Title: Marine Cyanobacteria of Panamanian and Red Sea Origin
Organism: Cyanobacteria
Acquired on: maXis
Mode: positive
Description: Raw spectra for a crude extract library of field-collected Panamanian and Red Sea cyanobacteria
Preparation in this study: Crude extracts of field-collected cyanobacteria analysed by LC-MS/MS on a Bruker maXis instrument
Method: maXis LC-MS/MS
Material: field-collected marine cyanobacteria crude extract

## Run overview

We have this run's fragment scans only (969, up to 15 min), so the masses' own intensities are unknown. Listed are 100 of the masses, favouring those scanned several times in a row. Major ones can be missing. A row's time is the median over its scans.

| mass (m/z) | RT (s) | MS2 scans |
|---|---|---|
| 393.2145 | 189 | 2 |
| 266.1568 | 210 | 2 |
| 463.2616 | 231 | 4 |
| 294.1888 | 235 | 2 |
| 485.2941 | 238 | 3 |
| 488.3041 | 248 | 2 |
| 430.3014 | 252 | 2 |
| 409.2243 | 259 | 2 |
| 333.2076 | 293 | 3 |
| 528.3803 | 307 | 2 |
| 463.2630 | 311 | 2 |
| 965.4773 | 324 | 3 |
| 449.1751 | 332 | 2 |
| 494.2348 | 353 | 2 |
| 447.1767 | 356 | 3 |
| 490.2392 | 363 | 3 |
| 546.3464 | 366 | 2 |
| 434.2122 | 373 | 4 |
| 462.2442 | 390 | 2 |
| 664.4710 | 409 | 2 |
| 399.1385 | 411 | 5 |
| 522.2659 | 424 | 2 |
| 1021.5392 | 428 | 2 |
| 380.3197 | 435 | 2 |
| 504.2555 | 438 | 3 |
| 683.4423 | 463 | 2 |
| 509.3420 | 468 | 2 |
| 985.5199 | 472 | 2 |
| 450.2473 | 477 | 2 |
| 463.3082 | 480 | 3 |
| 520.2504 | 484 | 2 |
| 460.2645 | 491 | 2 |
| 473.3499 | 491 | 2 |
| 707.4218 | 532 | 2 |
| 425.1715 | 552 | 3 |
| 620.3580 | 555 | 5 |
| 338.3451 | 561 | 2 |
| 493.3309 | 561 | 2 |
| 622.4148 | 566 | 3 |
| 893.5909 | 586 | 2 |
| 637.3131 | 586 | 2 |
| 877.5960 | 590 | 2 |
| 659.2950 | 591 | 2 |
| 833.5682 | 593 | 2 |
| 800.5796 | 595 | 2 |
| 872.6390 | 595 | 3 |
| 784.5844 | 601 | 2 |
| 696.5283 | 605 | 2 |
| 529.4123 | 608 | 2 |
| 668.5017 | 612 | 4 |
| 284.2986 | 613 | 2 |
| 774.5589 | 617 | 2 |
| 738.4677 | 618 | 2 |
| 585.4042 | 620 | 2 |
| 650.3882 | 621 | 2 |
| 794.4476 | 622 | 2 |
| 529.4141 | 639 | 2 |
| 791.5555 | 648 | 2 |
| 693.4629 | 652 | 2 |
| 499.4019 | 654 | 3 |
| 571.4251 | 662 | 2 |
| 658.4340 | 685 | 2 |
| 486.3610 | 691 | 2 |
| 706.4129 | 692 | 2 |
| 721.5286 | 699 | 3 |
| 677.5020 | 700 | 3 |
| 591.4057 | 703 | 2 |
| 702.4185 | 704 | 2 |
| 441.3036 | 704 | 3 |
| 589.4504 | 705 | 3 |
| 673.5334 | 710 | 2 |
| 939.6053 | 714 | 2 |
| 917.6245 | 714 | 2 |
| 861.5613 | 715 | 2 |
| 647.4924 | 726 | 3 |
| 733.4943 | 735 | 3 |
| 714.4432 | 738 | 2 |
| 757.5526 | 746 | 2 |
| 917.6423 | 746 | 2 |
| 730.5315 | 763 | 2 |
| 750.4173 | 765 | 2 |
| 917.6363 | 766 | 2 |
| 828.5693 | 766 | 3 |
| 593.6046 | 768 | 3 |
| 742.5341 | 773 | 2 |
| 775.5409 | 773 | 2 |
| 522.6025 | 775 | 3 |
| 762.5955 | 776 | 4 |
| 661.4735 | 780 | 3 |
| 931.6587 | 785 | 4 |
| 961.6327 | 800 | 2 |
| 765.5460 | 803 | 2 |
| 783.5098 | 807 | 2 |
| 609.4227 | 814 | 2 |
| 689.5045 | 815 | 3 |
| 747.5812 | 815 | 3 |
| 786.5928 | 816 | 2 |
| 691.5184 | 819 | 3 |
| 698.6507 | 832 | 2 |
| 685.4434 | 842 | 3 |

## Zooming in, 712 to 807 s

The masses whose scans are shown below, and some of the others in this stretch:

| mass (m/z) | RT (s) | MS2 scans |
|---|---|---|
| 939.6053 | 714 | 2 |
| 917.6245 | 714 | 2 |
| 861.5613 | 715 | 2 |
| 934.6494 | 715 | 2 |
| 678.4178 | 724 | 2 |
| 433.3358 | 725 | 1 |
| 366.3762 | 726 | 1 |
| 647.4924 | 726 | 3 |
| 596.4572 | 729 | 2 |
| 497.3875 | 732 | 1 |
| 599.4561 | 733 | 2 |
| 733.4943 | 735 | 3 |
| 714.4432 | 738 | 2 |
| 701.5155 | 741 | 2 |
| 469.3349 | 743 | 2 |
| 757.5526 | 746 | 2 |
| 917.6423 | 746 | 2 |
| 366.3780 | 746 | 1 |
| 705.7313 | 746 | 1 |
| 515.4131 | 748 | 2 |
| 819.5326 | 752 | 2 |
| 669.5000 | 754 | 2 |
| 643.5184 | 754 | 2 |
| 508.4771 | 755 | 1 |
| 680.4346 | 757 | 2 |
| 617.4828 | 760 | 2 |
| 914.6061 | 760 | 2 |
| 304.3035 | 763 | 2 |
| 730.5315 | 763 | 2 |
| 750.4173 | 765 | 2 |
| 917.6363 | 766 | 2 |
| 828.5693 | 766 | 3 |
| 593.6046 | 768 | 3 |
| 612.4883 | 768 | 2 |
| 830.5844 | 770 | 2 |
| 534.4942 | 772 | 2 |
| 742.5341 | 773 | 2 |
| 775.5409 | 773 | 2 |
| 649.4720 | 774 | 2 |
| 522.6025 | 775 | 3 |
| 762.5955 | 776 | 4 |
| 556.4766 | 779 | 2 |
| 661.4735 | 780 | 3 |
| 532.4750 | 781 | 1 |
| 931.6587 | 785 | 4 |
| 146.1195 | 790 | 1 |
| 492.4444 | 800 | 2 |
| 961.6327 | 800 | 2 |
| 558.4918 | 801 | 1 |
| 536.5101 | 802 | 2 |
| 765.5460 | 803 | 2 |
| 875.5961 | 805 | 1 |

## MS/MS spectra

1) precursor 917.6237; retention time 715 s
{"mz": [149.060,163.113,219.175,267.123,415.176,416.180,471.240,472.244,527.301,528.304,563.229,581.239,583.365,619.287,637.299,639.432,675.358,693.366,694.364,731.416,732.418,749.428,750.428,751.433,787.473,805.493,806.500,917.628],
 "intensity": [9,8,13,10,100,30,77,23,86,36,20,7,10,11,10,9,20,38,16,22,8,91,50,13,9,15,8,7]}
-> [M+H]+ of C56H84O10; best candidate, uncertain: CC(C)(C)c1cc(CCC(=O)OCC(CO)(COC(=O)CCc2cc(C(C)(C)C)c(O)c(C(C)(C)C)c2)COC(=O)CCc2cc(C(C)(C)C)c(O)c(C(C)(C)C)c2)cc(C(C)(C)C)c1O.
Annotated peaks:
  805.493: C48H69O10+
  787.473: C48H67O9+
  749.428: C44H61O10+
  731.416: C44H59O9+
  693.366: C40H53O10+
  675.358: C40H51O9+
  639.432: C39H59O7+
  637.299: C36H45O10+
  619.287: C36H43O9+
  583.365: C35H51O7+
  581.239: C32H37O10+
  563.229: C32H35O9+
  527.301: C31H43O7+
  471.240: C27H35O7+
  415.176: C23H27O7+
  267.123: C14H19O5+
  219.175: C15H23O+
  163.113: C11H15O+
  149.060: C9H9O2+
Possible structures for C56H84O10 [M+H]+ (probability):
  CC(C)(C)c1cc(CCC(=O)OCC(CO)(COC(=O)CCc2cc(C(C)(C)C)c(O)c(C(C)(C)C)c2)COC(=O)CCc2cc(C(C)(C)C)c(O)c(C(C)(C)C)c2)cc(C(C)(C)C)c1O, p=0.57
  something else, p=0.43

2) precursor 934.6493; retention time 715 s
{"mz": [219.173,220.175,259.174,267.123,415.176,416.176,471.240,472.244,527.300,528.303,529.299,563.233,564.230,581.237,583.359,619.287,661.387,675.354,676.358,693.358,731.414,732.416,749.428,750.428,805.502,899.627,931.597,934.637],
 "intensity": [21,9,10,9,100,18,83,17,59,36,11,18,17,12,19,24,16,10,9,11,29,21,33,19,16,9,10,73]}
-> Appears at about the same time as scan 1, and together they fit one molecule, C56H84O10, as [M+H]+ there and [M+NH4]+ here. That would make the ion C56H88NO10+.
Annotated peaks:
  934.637: precursor
  750.428: C43H60NO10+
  749.428: C44H61O10+
  693.358: C40H53O10+
  583.359: C35H51O7+
  581.237: C32H37O10+
  527.300: C31H43O7+
  471.240: C27H35O7+
  415.176: C23H27O7+
  267.123: C14H19O5+
  219.173: C15H23O+

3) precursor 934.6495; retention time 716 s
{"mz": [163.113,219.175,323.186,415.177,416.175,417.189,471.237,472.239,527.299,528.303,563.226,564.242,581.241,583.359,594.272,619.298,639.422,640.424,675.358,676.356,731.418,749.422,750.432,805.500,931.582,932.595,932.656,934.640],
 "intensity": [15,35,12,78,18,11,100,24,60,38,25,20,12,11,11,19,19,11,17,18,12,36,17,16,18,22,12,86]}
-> Comes out with scan 1, and together they fit one molecule, C56H84O10, as [M+H]+ there and [M+NH4]+ here. So this ion is probably C56H88NO10+.
Annotated peaks:
  934.640: precursor
  749.422: C44H61O10+
  640.424: C38H58NO7+
  639.422: C39H59O7+
  594.272: C33H40NO9+
  583.359: C35H51O7+
  581.241: C32H37O10+
  527.299: C31H43O7+
  415.177: C23H27O7+
  323.186: C18H27O5+
  219.175: C15H23O+
  163.113: C11H15O+

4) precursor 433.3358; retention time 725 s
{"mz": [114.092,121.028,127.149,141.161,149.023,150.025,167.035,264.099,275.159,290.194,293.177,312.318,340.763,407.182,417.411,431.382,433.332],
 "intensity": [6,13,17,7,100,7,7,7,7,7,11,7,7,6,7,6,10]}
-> Ion formula probably C27H45O4+. A better scan would help confirm this.
Annotated peaks:
  433.332: precursor
  293.177: C17H25O4+
  167.035: C8H7O4+
  149.023: C8H5O3+
  127.149: C9H19+
  121.028: C7H5O2+
Possible structures for C27H44O4 [M+H]+ (probability):
  2-O-decyl 1-O-nonyl benzene-1,2-dicarboxylate, CCCCCCCCCCOC(=O)c1ccccc1C(=O)OCCCCCCCCC, p=0.12
  something else, p=0.88

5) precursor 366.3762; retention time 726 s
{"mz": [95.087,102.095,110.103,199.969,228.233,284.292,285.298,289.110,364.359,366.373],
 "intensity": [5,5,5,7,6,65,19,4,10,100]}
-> [M+H]+ of C24H47NO; probably N-cyclohexyloctadecanamide, CCCCCCCCCCCCCCCCCC(=O)NC1CCCCC1 or a near isomer.
Annotated peaks:
  366.373: precursor
  284.292: C18H38NO+ (C6H10 lost)
  228.233: C14H30NO+
  95.087: C7H11+

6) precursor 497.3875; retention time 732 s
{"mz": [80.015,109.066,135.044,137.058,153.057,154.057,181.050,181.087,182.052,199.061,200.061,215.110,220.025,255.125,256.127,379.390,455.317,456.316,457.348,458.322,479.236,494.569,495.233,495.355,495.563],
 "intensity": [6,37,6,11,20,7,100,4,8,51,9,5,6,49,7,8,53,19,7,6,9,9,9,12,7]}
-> Ion C29H53O6+, likely [M+H]+ of C29H52O6; structure open. A better scan would help confirm this.
Annotated peaks:
  457.348: C26H49O6+ (C3H4 lost)
  379.390: C26H51O+
  255.125: C13H19O5+
  199.061: C9H11O5+
  181.050: C9H9O4+
  153.057: C8H9O3+
  137.058: C8H9O2+
  135.044: C8H7O2+
  109.066: C7H9O+

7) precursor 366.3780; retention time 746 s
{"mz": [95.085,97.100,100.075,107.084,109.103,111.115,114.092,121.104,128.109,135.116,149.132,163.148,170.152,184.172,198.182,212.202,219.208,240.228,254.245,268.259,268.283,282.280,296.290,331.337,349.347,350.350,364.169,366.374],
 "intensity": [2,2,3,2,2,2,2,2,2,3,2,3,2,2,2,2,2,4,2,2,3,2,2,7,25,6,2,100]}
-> Tentatively the lipid FA 24:1 amide (C24H47NO, [M+H]+).
Annotated peaks:
  366.374: precursor
  349.347: C24H45O+ (NH3 lost)
  331.337: C24H43+ (H2O + NH3 lost)
  282.280: C18H36NO+ (C6H12 lost)
  254.245: C16H32NO+
  212.202: C13H26NO+
  163.148: C12H19+
  149.132: C11H17+
  135.116: C10H15+
  114.092: C6H12NO+
  111.115: C8H15+
  109.103: C8H13+
  107.084: C8H11+
  100.075: C5H10NO+
  97.100: C7H13+
  95.085: C7H11+

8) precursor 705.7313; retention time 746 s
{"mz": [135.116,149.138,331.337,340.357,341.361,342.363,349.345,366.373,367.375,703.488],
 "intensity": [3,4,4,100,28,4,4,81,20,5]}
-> Ion formula probably C46H93N2O2+. Likely class: Fatty Acyls.
Annotated peaks:
  366.373: C24H48NO+
  349.345: C24H45O+
  340.357: C22H46NO+
Possible structures (probability):
  CCCCCCCCCCCCCCCCCCCCCC(=O)NC(C)[N+](C)(C)C(=O)CCCCCCCCCCCCCCCCCCC as [M]+ (in silico), p=0.12
  N-[1-(docosanoylamino)ethyl]docosanamide, CCCCCCCCCCCCCCCCCCCCCC(=O)NC(C)NC(=O)CCCCCCCCCCCCCCCCCCCCC as [M+H]+, p=0.10
  something else, p=0.78

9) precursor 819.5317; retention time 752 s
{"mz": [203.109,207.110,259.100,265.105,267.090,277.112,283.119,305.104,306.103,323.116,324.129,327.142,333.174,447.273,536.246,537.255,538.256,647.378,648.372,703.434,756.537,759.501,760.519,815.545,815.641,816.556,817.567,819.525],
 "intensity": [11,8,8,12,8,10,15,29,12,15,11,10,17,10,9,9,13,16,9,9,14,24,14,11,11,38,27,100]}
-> Ion formula probably C44H76NaO12+. A better scan would help confirm this.
Annotated peaks:
  819.525: precursor
  759.501: C42H72NaO10+ (C2H4O2 lost)
  703.434: C38H64NaO10+
  647.378: C34H56NaO10+
  323.116: C16H19O7+
  305.104: C16H17O6+
  283.119: C14H19O6+
  259.100: C8H19O9+
  203.109: C13H15O2+

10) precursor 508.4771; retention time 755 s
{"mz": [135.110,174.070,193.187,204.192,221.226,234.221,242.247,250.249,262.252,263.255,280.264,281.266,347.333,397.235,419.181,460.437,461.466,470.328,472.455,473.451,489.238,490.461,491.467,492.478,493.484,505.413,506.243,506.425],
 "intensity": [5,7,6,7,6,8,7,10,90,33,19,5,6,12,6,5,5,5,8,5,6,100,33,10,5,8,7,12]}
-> Ion C32H62NO3+, likely [M+H]+ of C32H61NO3; structure open.
Annotated peaks:
  490.461: C32H60NO2+ (H2O lost)
  472.455: C32H58NO+ (2 H2O lost)
  347.333: C24H43O+
  280.264: C18H34NO+
  262.252: C18H32N+
  242.247: C15H32NO+
  234.221: C16H28N+
  221.226: C16H29+

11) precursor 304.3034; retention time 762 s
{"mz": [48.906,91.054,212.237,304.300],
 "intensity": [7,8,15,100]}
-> [M]+ of C21H38N; probably Benzododecinium, CCCCCCCCCCCC[N+](C)(C)Cc1ccccc1 or a near isomer.
Annotated peaks:
  304.300: precursor
  212.237: C14H30N+ (C7H8 lost)
  91.054: C7H7+

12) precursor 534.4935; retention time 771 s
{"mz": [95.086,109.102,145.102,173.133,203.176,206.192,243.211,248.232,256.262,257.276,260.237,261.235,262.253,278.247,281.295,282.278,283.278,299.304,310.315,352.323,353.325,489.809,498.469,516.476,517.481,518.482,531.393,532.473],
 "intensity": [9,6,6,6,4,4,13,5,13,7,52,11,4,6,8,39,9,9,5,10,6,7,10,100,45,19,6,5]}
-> Tentatively the lipid Cer 34:3;O2 (C34H63NO3, [M+H]+).
Annotated peaks:
  516.476: C34H62NO2+ (H2O lost)
  498.469: C34H60NO+ (2 H2O lost)
  352.323: C22H42NO2+
  282.278: C18H36NO+
  278.247: C18H32NO+
  262.253: C18H32N+
  260.237: C18H30N+
  256.262: C16H34NO+
  243.211: C18H27+
  206.192: C14H24N+
  173.133: C13H17+
  145.102: C11H13+
  109.102: C8H13+
  95.086: C7H11+

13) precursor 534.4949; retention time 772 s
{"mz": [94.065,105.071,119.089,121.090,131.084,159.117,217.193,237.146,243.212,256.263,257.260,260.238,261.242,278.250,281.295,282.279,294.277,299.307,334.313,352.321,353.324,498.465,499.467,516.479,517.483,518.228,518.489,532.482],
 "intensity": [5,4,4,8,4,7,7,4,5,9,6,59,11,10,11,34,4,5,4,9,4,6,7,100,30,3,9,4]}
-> Tentatively the lipid Cer 34:3;O2 (C34H63NO3, [M+H]+).
Annotated peaks:
  516.479: C34H62NO2+ (H2O lost)
  498.465: C34H60NO+ (2 H2O lost)
  352.321: C22H42NO2+
  334.313: C22H40NO+
  282.279: C18H36NO+
  278.250: C18H32NO+
  260.238: C18H30N+
  256.263: C16H34NO+
  243.212: C18H27+
  217.193: C16H25+
  159.117: C12H15+
  105.071: C8H9+
  94.065: C6H8N+

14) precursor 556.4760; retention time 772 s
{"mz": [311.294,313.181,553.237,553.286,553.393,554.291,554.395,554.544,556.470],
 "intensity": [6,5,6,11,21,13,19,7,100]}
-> Composition C34H63NNaO3+; not identified further. Another ion of the same compound would help confirm this.

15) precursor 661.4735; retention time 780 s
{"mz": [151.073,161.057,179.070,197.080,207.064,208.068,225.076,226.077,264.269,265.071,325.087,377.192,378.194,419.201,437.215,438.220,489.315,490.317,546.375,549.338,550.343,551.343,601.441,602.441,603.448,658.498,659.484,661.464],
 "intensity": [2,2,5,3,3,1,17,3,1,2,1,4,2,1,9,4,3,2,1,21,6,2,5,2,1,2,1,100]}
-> Ion formula probably C37H66NaO8+.
Annotated peaks:
  661.464: precursor
  601.441: C35H62NaO6+ (C2H4O2 lost)
  549.338: C29H50NaO8+
  489.315: C27H46NaO6+
  437.215: C21H34NaO8+
  419.201: C21H32NaO7+
  377.192: C19H30NaO6+
  161.057: C8H10NaO2+
  151.073: C7H12NaO2+

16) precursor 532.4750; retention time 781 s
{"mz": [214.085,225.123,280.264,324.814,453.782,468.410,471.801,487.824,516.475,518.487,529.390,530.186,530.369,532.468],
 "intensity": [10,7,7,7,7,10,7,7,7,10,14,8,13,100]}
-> Composition C32H63NNaO3+; not identified further. Another ion of the same compound would help confirm this.

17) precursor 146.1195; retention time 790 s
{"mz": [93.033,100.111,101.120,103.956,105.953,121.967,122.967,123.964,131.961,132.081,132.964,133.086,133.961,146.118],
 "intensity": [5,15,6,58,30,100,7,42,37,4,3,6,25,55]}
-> Reads as inorganic or metal-containing ion.

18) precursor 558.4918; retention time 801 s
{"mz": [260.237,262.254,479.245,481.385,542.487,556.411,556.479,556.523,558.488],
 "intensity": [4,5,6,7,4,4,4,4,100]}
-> Composition C34H65NNaO3+; not identified further. Another ion of the same compound would help confirm this.

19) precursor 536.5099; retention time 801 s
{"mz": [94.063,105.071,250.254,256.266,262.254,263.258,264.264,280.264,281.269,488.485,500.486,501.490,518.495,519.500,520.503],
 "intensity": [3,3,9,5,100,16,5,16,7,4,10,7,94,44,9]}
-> Tentatively the lipid Cer 34:2;O2 (C34H65NO3, [M+H]+).
Annotated peaks:
  518.495: C34H64NO2+ (H2O lost)
  500.486: C34H62NO+ (2 H2O lost)
  488.485: C33H62NO+ (CH4O2 lost)
  280.264: C18H34NO+
  262.254: C18H32N+
  256.266: C16H34NO+
  250.254: C17H32N+

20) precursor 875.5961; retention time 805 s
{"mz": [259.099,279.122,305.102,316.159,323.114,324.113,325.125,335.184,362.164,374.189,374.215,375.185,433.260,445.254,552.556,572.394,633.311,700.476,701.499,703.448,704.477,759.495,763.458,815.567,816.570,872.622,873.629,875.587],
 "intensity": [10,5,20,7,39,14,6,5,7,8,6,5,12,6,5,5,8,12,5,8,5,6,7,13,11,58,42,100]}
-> Ion formula probably C48H84NaO12+.
Annotated peaks:
  875.587: precursor
  763.458: C40H68NaO12+
  759.495: C42H72NaO10+

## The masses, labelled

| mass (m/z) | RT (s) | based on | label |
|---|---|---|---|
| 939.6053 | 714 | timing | probably [M+Na]+ of the molecule that gives 917.6245 (C56H84O10), usually a lab contaminant |
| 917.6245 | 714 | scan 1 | tentatively CC(C)(C)c1cc(CCC(=O)OCC(CO)(COC(=O)CCc2cc(C(C)(C)C)c(O)c(C(C)(C)C)c2)COC(=O)CCc2cc(C(C)(C)C)c(O)c(C(C)(C)C)c2)cc(C(C)(C)C)c1O, C56H84O10 [M+H]+, usually a lab contaminant |
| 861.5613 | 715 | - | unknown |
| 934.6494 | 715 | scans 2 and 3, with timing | probably [M+NH4]+ of the molecule that gives 917.6245 (C56H84O10), usually a lab contaminant |
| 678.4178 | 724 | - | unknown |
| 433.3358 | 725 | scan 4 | tentatively C27H45O4+ |
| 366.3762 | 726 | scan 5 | likely N-cyclohexyloctadecanamide or an isomer, C24H47NO [M+H]+, usually a lab contaminant |
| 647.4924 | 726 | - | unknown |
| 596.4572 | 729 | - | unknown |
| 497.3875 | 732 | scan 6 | probably C29H52O6 [M+H]+ |
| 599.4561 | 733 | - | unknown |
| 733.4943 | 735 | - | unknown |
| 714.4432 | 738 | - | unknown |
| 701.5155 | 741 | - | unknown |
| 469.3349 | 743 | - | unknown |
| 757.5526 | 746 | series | likely a PEG-type polymer or detergent, in a series 44.026 Da apart in neutral mass |
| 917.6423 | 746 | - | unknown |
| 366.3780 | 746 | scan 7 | tentatively FA 24:1 amide, C24H47NO [M+H]+, usually a lab contaminant |
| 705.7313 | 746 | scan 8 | tentatively C46H93N2O2+ |
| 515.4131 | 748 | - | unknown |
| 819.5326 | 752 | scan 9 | tentatively C44H76NaO12+ |
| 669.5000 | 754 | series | likely a PEG-type polymer or detergent, in a series 44.026 Da apart in neutral mass |
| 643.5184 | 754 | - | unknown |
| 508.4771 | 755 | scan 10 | probably C32H61NO3 [M+H]+ |
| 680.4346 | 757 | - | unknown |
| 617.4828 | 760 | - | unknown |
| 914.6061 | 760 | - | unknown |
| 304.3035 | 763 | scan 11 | likely Benzododecinium or an isomer, C21H38N [M]+, usually a lab contaminant |
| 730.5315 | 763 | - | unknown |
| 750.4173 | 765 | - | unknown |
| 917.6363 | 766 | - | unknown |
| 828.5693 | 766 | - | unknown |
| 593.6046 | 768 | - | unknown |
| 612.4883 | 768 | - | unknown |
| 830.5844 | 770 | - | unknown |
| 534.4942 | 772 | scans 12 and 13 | tentatively Cer 34:3;O2, C34H63NO3 [M+H]+ |
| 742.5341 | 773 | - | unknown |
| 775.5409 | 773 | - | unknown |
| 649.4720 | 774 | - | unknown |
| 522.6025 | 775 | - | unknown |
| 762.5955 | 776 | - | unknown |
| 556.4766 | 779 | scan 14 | probably C34H63NNaO3+ |
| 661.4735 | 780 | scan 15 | tentatively C37H66NaO8+ |
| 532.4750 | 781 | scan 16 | probably C32H63NNaO3+ |
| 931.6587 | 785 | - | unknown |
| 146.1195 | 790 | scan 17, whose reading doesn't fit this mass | unknown |
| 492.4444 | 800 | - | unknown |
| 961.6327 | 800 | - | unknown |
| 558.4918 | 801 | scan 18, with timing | probably [M+Na]+ of the molecule that gives 536.5101 (tentatively Cer 34:2;O2) |
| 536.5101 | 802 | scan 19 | tentatively Cer 34:2;O2, C34H65NO3 [M+H]+ |
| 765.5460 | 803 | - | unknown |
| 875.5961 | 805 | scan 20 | tentatively C48H84NaO12+ |

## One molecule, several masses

- At 714 s, 3 masses probably come from one molecule, tentatively CC(C)(C)c1cc(CCC(=O)OCC(CO)(COC(=O)CCc2cc(C(C)(C)C)c(O)c(C(C)(C)C)c2)COC(=O)CCc2cc(C(C)(C)C)c(O)c(C(C)(C)C)c2)cc(C(C)(C)C)c1O (C56H84O10), usually a lab contaminant: 917.6245 [M+H]+, 939.6053 [M+Na]+ and 934.6494 [M+NH4]+.
- At 802 s, 2 masses probably come from one molecule, tentatively Cer 34:2;O2 (C34H65NO3): 536.5101 [M+H]+ and 558.4918 [M+Na]+.